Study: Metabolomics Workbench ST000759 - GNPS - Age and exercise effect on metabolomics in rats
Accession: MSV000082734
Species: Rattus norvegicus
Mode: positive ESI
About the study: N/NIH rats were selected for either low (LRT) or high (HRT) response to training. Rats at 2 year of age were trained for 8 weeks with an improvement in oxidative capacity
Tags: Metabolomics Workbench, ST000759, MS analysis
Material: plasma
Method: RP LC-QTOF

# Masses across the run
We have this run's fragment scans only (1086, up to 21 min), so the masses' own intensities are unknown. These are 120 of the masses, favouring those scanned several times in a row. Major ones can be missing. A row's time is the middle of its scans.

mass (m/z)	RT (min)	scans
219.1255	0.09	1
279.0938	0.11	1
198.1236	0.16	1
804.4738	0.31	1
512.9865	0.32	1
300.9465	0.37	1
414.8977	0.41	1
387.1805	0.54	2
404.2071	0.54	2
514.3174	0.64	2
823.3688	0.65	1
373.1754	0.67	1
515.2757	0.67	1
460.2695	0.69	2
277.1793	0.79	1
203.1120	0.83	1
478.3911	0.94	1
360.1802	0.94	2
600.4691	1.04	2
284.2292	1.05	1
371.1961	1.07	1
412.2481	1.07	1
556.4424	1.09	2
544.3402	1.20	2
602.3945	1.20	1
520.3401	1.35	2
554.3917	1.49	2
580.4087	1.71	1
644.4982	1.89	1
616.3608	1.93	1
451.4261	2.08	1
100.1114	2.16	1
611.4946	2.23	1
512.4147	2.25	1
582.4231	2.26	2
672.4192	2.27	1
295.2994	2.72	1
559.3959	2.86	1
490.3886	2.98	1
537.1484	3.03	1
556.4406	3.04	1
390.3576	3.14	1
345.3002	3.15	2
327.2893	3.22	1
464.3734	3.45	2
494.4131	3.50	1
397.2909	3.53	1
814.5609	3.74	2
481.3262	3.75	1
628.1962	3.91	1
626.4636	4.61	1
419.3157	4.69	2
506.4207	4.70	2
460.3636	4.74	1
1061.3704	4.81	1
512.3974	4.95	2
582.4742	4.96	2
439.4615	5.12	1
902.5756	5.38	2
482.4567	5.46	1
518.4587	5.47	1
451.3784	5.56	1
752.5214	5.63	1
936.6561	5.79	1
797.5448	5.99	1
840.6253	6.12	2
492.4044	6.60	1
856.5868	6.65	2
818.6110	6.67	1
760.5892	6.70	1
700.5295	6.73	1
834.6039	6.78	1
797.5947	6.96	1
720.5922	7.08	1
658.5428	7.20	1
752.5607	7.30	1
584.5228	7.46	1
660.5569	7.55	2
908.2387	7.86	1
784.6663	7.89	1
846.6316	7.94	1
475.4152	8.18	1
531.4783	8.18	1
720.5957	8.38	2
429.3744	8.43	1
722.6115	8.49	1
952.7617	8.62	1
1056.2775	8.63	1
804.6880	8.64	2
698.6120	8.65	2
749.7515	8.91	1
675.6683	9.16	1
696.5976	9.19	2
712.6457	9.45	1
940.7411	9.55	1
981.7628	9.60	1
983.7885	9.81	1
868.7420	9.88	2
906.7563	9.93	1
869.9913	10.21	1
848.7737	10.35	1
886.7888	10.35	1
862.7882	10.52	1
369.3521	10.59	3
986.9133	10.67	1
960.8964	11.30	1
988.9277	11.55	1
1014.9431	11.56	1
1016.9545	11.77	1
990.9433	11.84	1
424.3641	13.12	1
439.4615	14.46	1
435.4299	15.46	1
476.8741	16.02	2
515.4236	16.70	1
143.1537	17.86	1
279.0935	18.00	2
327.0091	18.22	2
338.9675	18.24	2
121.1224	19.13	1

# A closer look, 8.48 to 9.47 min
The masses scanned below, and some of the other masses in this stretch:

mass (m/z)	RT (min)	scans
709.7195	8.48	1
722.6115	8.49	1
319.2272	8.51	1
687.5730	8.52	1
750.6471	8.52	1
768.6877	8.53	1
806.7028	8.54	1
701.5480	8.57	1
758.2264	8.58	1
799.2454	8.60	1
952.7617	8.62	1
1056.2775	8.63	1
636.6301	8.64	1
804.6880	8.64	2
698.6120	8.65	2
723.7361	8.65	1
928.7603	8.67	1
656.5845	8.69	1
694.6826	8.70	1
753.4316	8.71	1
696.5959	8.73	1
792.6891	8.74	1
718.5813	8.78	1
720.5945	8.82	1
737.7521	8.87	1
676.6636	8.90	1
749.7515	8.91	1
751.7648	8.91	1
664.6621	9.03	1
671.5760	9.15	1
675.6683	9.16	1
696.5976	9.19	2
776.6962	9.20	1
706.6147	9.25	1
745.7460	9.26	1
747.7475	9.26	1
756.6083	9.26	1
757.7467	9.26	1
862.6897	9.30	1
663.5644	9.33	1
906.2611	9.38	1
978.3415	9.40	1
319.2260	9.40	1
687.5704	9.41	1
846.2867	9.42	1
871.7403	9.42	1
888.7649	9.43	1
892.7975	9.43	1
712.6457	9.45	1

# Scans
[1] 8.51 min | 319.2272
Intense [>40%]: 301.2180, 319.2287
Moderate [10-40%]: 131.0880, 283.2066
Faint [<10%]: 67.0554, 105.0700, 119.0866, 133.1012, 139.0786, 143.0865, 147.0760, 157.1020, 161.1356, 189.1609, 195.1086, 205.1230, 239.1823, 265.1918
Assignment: Composition C20H31O3+; not identified further.
Peak formulas, by exact mass: 67.0554 = C5H7+; 105.0700 = C8H9+; 119.0866 = C9H11+; 133.1012 = C10H13+ (C10H18O3 lost); 143.0865 = C11H11+ (C9H20O3 lost); 157.1020 = C12H13+ (C8H18O3 lost); 205.1230 = C13H17O2+ (C7H14O lost); 283.2066 = C20H27O+ (2 H2O lost); 301.2180 = C20H29O2+ (H2O lost); 319.2287 = precursor

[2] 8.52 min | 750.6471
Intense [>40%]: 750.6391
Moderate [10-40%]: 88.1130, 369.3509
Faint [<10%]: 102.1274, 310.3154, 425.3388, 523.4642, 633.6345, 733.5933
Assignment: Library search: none. Formula: undetermined. By mass alone: 102.1274 C6H16N+, 88.1130 C5H14N+.

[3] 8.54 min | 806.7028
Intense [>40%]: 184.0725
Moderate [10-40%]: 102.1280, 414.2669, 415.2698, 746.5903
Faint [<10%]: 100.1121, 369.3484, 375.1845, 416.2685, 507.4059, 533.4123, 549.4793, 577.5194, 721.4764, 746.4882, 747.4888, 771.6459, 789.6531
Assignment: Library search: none. Formula: undetermined. By mass alone: 102.1280 C6H16N+, 100.1121 C6H14N+.

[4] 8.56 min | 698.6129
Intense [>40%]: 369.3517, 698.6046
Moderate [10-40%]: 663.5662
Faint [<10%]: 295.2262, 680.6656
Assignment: C45H80NO4+; most likely C45H76O4 as [M+NH4]+. No structure assigned. Likely class: Steroids and steroid derivatives.
Peak formulas, by exact mass: 295.2262 = C18H31O3+; 369.3517 = C27H45+; 663.5662 = C45H75O3+ (H2O + NH3 lost); 698.6046 = precursor

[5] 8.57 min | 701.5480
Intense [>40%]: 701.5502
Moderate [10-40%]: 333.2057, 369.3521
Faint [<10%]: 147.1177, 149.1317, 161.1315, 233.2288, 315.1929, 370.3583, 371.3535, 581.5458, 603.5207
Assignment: Composition C47H73O4+; not identified further. Likely class: Steroids and steroid derivatives.
Peak formulas, by exact mass: 147.1177 = C11H15+; 333.2057 = C20H29O4+; 369.3521 = C27H45+; 701.5502 = precursor

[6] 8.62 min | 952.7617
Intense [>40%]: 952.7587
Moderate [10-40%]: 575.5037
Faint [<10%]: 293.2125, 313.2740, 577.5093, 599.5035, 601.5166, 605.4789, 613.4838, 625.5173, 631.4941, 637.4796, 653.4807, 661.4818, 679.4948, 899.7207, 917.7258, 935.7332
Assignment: Best ion formula, uncertain: C57H103NNaO8+. This ion alone may not settle the call.
Peak formulas, by exact mass: 293.2125 = C18H29O3+; 637.4796 = C39H66NaO5+; 653.4807 = C39H66NaO6+; 679.4948 = C41H68NaO6+; 935.7332 = C57H100NaO8+ (NH3 lost); 952.7587 = precursor

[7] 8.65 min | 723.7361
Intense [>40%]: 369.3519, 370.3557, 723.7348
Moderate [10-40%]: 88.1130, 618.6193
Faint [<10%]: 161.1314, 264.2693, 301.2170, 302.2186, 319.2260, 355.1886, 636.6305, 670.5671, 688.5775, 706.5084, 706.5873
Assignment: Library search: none. Ranked ion formulas (unconfirmed): C46H95N2O3+ 0.50. Top candidate: [M+H]+ of C46H94N2O3. If C46H95N2O3+: fragments: 636.6305 C41H82NO3+, 369.3519 C27H45+, 264.2693 C18H34N+, 88.1130 C5H14N+.

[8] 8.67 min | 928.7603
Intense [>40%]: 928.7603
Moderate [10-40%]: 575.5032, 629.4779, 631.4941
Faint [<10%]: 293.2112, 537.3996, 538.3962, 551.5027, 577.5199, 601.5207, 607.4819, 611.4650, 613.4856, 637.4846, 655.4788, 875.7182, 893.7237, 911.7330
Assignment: C57H102NO8+; most likely C57H98O8 as [M+NH4]+. No structure assigned. Likely class: Glycerolipids.
Peak formulas, by exact mass: 293.2112 = C18H29O3+; 551.5027 = C35H67O4+; 575.5032 = C37H67O4+; 577.5199 = C37H69O4+; 601.5207 = C39H69O4+; 611.4650 = C39H63O5+; 613.4856 = C39H65O5+; 629.4779 = C39H65O6+; 631.4941 = C39H67O6+; 875.7182 = C57H95O6+ (2 H2O + NH3 lost); 893.7237 = C57H97O7+ (H2O + NH3 lost); 911.7330 = C57H99O8+ (NH3 lost); 928.7603 = precursor

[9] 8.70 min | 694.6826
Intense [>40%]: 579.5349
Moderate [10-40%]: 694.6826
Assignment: Reads as inorganic or metal-containing ion.

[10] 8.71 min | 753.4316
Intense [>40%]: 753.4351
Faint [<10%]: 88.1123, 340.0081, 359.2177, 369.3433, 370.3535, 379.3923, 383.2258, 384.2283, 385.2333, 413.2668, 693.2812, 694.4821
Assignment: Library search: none. Formula: undetermined. By mass alone: 88.1123 C5H14N+.

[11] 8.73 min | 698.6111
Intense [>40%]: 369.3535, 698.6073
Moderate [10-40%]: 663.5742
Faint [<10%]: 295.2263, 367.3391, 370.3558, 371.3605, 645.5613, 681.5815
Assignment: C45H80NO4+; most likely C45H76O4 as [M+NH4]+. No structure assigned. Likely class: Steroids and steroid derivatives.
Peak formulas, by exact mass: 369.3535 = C27H45+; 645.5613 = C45H73O2+ (2 H2O + NH3 lost); 663.5742 = C45H75O3+ (H2O + NH3 lost); 698.6073 = precursor

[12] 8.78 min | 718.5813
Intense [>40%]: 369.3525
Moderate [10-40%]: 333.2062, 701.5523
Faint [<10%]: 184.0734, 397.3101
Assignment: C47H76NO4+; most likely C47H72O4 as [M+NH4]+. No structure assigned. Likely class: Steroids and steroid derivatives.
Structure candidates for C47H72O4 [M+NH4]+, most likely first: CCCCC1CCC(c2ccc(OC(=O)CCC(=O)OC3CCC4(C)C(=CCC5C4CCC4(C)C(C(C)CCCC(C)C)CCC54)C3)cc2)CC1, p=0.15; CC(C)CCCC(C)C1CCC2C3CC=C4CC(OC(=O)CCCC=CCC5C=CC(=O)C5=CC=CCCCCCO)CCC4(C)C3CCC12C (in silico), p=0.05; not listed, p=0.80
Peak formulas, by exact mass: 333.2062 = C20H29O4+; 369.3525 = C27H45+; 701.5523 = C47H73O4+ (NH3 lost)

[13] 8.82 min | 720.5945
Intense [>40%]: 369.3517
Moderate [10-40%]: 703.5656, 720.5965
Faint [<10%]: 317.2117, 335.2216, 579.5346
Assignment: Tentatively CCCCCC(O)C=CC1C(=O)C=CC1CC=CCCCC(=O)OC1CCC2(C)C(=CCC3C2CCC2(C)C(C(C)CCCC(C)C)CCC32)C1 (C47H74O4, [M+NH4]+). Likely class: Steroids and steroid derivatives.
Structure candidates for C47H74O4 [M+NH4]+, most likely first: CCCCCC(O)C=CC1C(=O)C=CC1CC=CCCCC(=O)OC1CCC2(C)C(=CCC3C2CCC2(C)C(C(C)CCCC(C)C)CCC32)C1, p=0.62; not listed, p=0.38
Peak formulas, by exact mass: 335.2216 = C20H31O4+; 369.3517 = C27H45+; 579.5346 = C37H71O4+ (C10H7N lost); 703.5656 = C47H75O4+ (NH3 lost); 720.5965 = precursor

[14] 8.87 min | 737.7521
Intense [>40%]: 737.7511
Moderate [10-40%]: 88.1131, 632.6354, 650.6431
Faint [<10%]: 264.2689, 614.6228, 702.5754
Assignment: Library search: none. Ranked ion formulas (unconfirmed): C47H97N2O3+ 0.38. By mass alone: 88.1131 C5H14N+.

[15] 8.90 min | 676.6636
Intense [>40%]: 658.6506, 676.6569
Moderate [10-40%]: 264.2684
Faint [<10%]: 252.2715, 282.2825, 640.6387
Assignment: A weak lead: Cer 44:2;O2, C44H85NO3, [M+H]+.
Peak formulas, by exact mass: 264.2684 = C18H34N+; 640.6387 = C44H82NO+ (2 H2O lost); 658.6506 = C44H84NO2+ (H2O lost); 676.6569 = precursor

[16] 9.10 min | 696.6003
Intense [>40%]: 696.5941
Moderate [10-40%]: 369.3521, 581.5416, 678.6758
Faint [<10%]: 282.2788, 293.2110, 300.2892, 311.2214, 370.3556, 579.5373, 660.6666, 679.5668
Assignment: Composition C45H78NO4+; not identified further. Likely class: Steroids and steroid derivatives.
Peak formulas, by exact mass: 293.2110 = C18H29O3+; 311.2214 = C18H31O4+; 369.3521 = C27H45+; 579.5373 = C37H71O4+ (C8H7N lost); 679.5668 = C45H75O4+ (NH3 lost); 696.5941 = precursor

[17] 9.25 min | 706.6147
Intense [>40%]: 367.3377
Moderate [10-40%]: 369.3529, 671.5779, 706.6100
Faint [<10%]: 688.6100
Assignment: Probably CE 20:4;O, C47H76O3, as [M+NH4]+.
Peak formulas, by exact mass: 367.3377 = C27H43+; 369.3529 = C27H45+; 671.5779 = C47H75O2+ (H2O + NH3 lost); 706.6100 = precursor

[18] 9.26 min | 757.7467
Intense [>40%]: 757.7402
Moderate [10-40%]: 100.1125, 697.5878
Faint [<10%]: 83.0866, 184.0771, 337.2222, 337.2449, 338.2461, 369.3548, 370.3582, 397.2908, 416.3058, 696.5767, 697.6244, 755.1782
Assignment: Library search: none. Formula: undetermined. By mass alone: 100.1125 C6H14N+, 83.0866 C6H11+.

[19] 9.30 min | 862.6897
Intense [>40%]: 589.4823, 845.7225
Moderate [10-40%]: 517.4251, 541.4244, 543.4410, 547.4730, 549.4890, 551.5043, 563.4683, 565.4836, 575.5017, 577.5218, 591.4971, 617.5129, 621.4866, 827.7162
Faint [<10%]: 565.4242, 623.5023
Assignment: Level 3: TG 52:9 | C55H88O6 | [M+NH4]+. Sum composition; the individual chains are not resolved.
Peak formulas, by exact mass: 517.4251 = C33H57O4+; 541.4244 = C35H57O4+; 543.4410 = C35H59O4+; 547.4730 = C35H63O4+; 549.4890 = C35H65O4+; 551.5043 = C35H67O4+; 563.4683 = C35H63O5+; 565.4242 = C37H57O4+; 565.4836 = C35H65O5+; 575.5017 = C37H67O4+; 577.5218 = C37H69O4+; 589.4823 = C37H65O5+; 591.4971 = C37H67O5+; 617.5129 = C39H69O5+; 621.4866 = C41H65O4+; 623.5023 = C41H67O4+

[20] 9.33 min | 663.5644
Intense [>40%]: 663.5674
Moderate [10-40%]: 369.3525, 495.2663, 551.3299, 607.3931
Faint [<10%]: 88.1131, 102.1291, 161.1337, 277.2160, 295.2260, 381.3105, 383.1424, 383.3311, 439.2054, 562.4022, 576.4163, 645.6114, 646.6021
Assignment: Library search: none. Formula: undetermined. By mass alone: 102.1291 C6H16N+, 88.1131 C5H14N+.

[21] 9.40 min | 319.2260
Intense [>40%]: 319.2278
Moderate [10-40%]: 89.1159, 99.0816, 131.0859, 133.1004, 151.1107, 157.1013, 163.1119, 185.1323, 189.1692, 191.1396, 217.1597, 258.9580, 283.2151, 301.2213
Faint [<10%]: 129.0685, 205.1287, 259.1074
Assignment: Best ion formula, uncertain: C20H31O3+.

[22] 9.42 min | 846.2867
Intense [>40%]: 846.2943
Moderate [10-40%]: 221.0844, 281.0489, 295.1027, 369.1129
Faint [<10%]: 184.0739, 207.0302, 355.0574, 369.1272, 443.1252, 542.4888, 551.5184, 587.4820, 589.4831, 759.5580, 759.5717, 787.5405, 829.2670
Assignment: Reads as siloxane background ion.

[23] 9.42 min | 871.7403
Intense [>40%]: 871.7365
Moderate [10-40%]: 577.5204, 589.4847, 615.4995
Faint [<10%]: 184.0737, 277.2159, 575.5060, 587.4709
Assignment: Best ion formula, uncertain: C55H99O7+.
Peak formulas, by exact mass: 277.2159 = C18H29O2+; 577.5204 = C37H69O4+; 589.4847 = C37H65O5+; 615.4995 = C39H67O5+; 871.7365 = precursor

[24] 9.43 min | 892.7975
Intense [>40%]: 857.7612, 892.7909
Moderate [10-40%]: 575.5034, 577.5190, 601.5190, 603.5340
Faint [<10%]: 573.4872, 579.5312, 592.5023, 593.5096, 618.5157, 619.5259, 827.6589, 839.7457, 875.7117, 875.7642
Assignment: C55H106NO7+; most likely C55H102O7 as [M+NH4]+. No structure assigned. Likely class: Glycerolipids.
Peak formulas, by exact mass: 575.5034 = C37H67O4+; 577.5190 = C37H69O4+; 593.5096 = C37H69O5+; 603.5340 = C39H71O4+; 619.5259 = C39H71O5+; 839.7457 = C55H99O5+ (2 H2O + NH3 lost); 857.7612 = C55H101O6+ (H2O + NH3 lost); 875.7642 = C55H103O7+ (NH3 lost); 892.7909 = precursor

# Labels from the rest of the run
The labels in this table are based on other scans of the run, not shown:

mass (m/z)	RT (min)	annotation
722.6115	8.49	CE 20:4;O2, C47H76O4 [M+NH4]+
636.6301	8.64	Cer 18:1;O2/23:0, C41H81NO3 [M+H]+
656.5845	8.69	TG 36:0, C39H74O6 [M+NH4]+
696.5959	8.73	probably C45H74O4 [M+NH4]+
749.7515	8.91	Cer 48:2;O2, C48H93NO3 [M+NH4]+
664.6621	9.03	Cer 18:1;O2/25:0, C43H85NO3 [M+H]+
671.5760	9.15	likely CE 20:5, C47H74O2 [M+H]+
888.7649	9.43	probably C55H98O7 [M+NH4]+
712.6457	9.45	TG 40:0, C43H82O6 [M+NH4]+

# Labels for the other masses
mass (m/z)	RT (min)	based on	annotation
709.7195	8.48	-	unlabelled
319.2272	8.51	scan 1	C20H31O3+
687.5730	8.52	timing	probably [M+H-H2O]+ of the molecule that gives 722.6115 (CE 20:4;O2)
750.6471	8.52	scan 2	unlabelled
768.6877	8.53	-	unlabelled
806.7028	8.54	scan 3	unlabelled
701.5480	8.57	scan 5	C47H73O4+
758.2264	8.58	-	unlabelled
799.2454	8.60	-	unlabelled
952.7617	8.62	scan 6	tentatively C57H103NNaO8+
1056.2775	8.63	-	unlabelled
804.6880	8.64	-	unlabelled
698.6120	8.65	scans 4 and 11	probably C45H76O4 [M+NH4]+
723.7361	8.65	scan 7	unlabelled
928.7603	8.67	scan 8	probably C57H98O8 [M+NH4]+
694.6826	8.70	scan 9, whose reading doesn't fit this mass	unlabelled
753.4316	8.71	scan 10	unlabelled
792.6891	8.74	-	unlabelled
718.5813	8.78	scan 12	probably C47H72O4 [M+NH4]+
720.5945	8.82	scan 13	tentatively CCCCCC(O)C=CC1C(=O)C=CC1CC=CCCCC(=O)OC1CCC2(C)C(=CCC3C2CCC2(C)C(C(C)CCCC(C)C)CCC32)C1, C47H74O4 [M+NH4]+
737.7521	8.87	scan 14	unlabelled
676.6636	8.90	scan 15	tentatively Cer 44:2;O2, C44H85NO3 [M+H]+
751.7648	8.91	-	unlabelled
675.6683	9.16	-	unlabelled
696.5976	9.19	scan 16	C45H78NO4+
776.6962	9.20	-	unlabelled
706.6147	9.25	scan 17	likely CE 20:4;O, C47H76O3 [M+NH4]+
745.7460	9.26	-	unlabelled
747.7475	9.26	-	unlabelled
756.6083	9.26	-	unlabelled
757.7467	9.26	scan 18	unlabelled
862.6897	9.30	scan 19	TG 52:9, C55H88O6 [M+NH4]+
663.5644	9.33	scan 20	unlabelled
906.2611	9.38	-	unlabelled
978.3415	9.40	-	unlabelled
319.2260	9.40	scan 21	tentatively C20H31O3+
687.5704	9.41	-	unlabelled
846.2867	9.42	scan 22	probably a siloxane background ion
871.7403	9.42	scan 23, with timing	probably [M+H]+ of the molecule that gives 888.7649 (C55H98O7)
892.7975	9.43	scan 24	probably C55H102O7 [M+NH4]+

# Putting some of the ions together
- At 8.49 min, 2 masses probably come from one molecule, CE 20:4;O2 (C47H76O4): 722.6115 [M+NH4]+ and 687.5730 [M+H-H2O]+.
- At 9.43 min, 2 masses probably come from one molecule, C55H98O7: 888.7649 [M+NH4]+ and 871.7403 [M+H]+.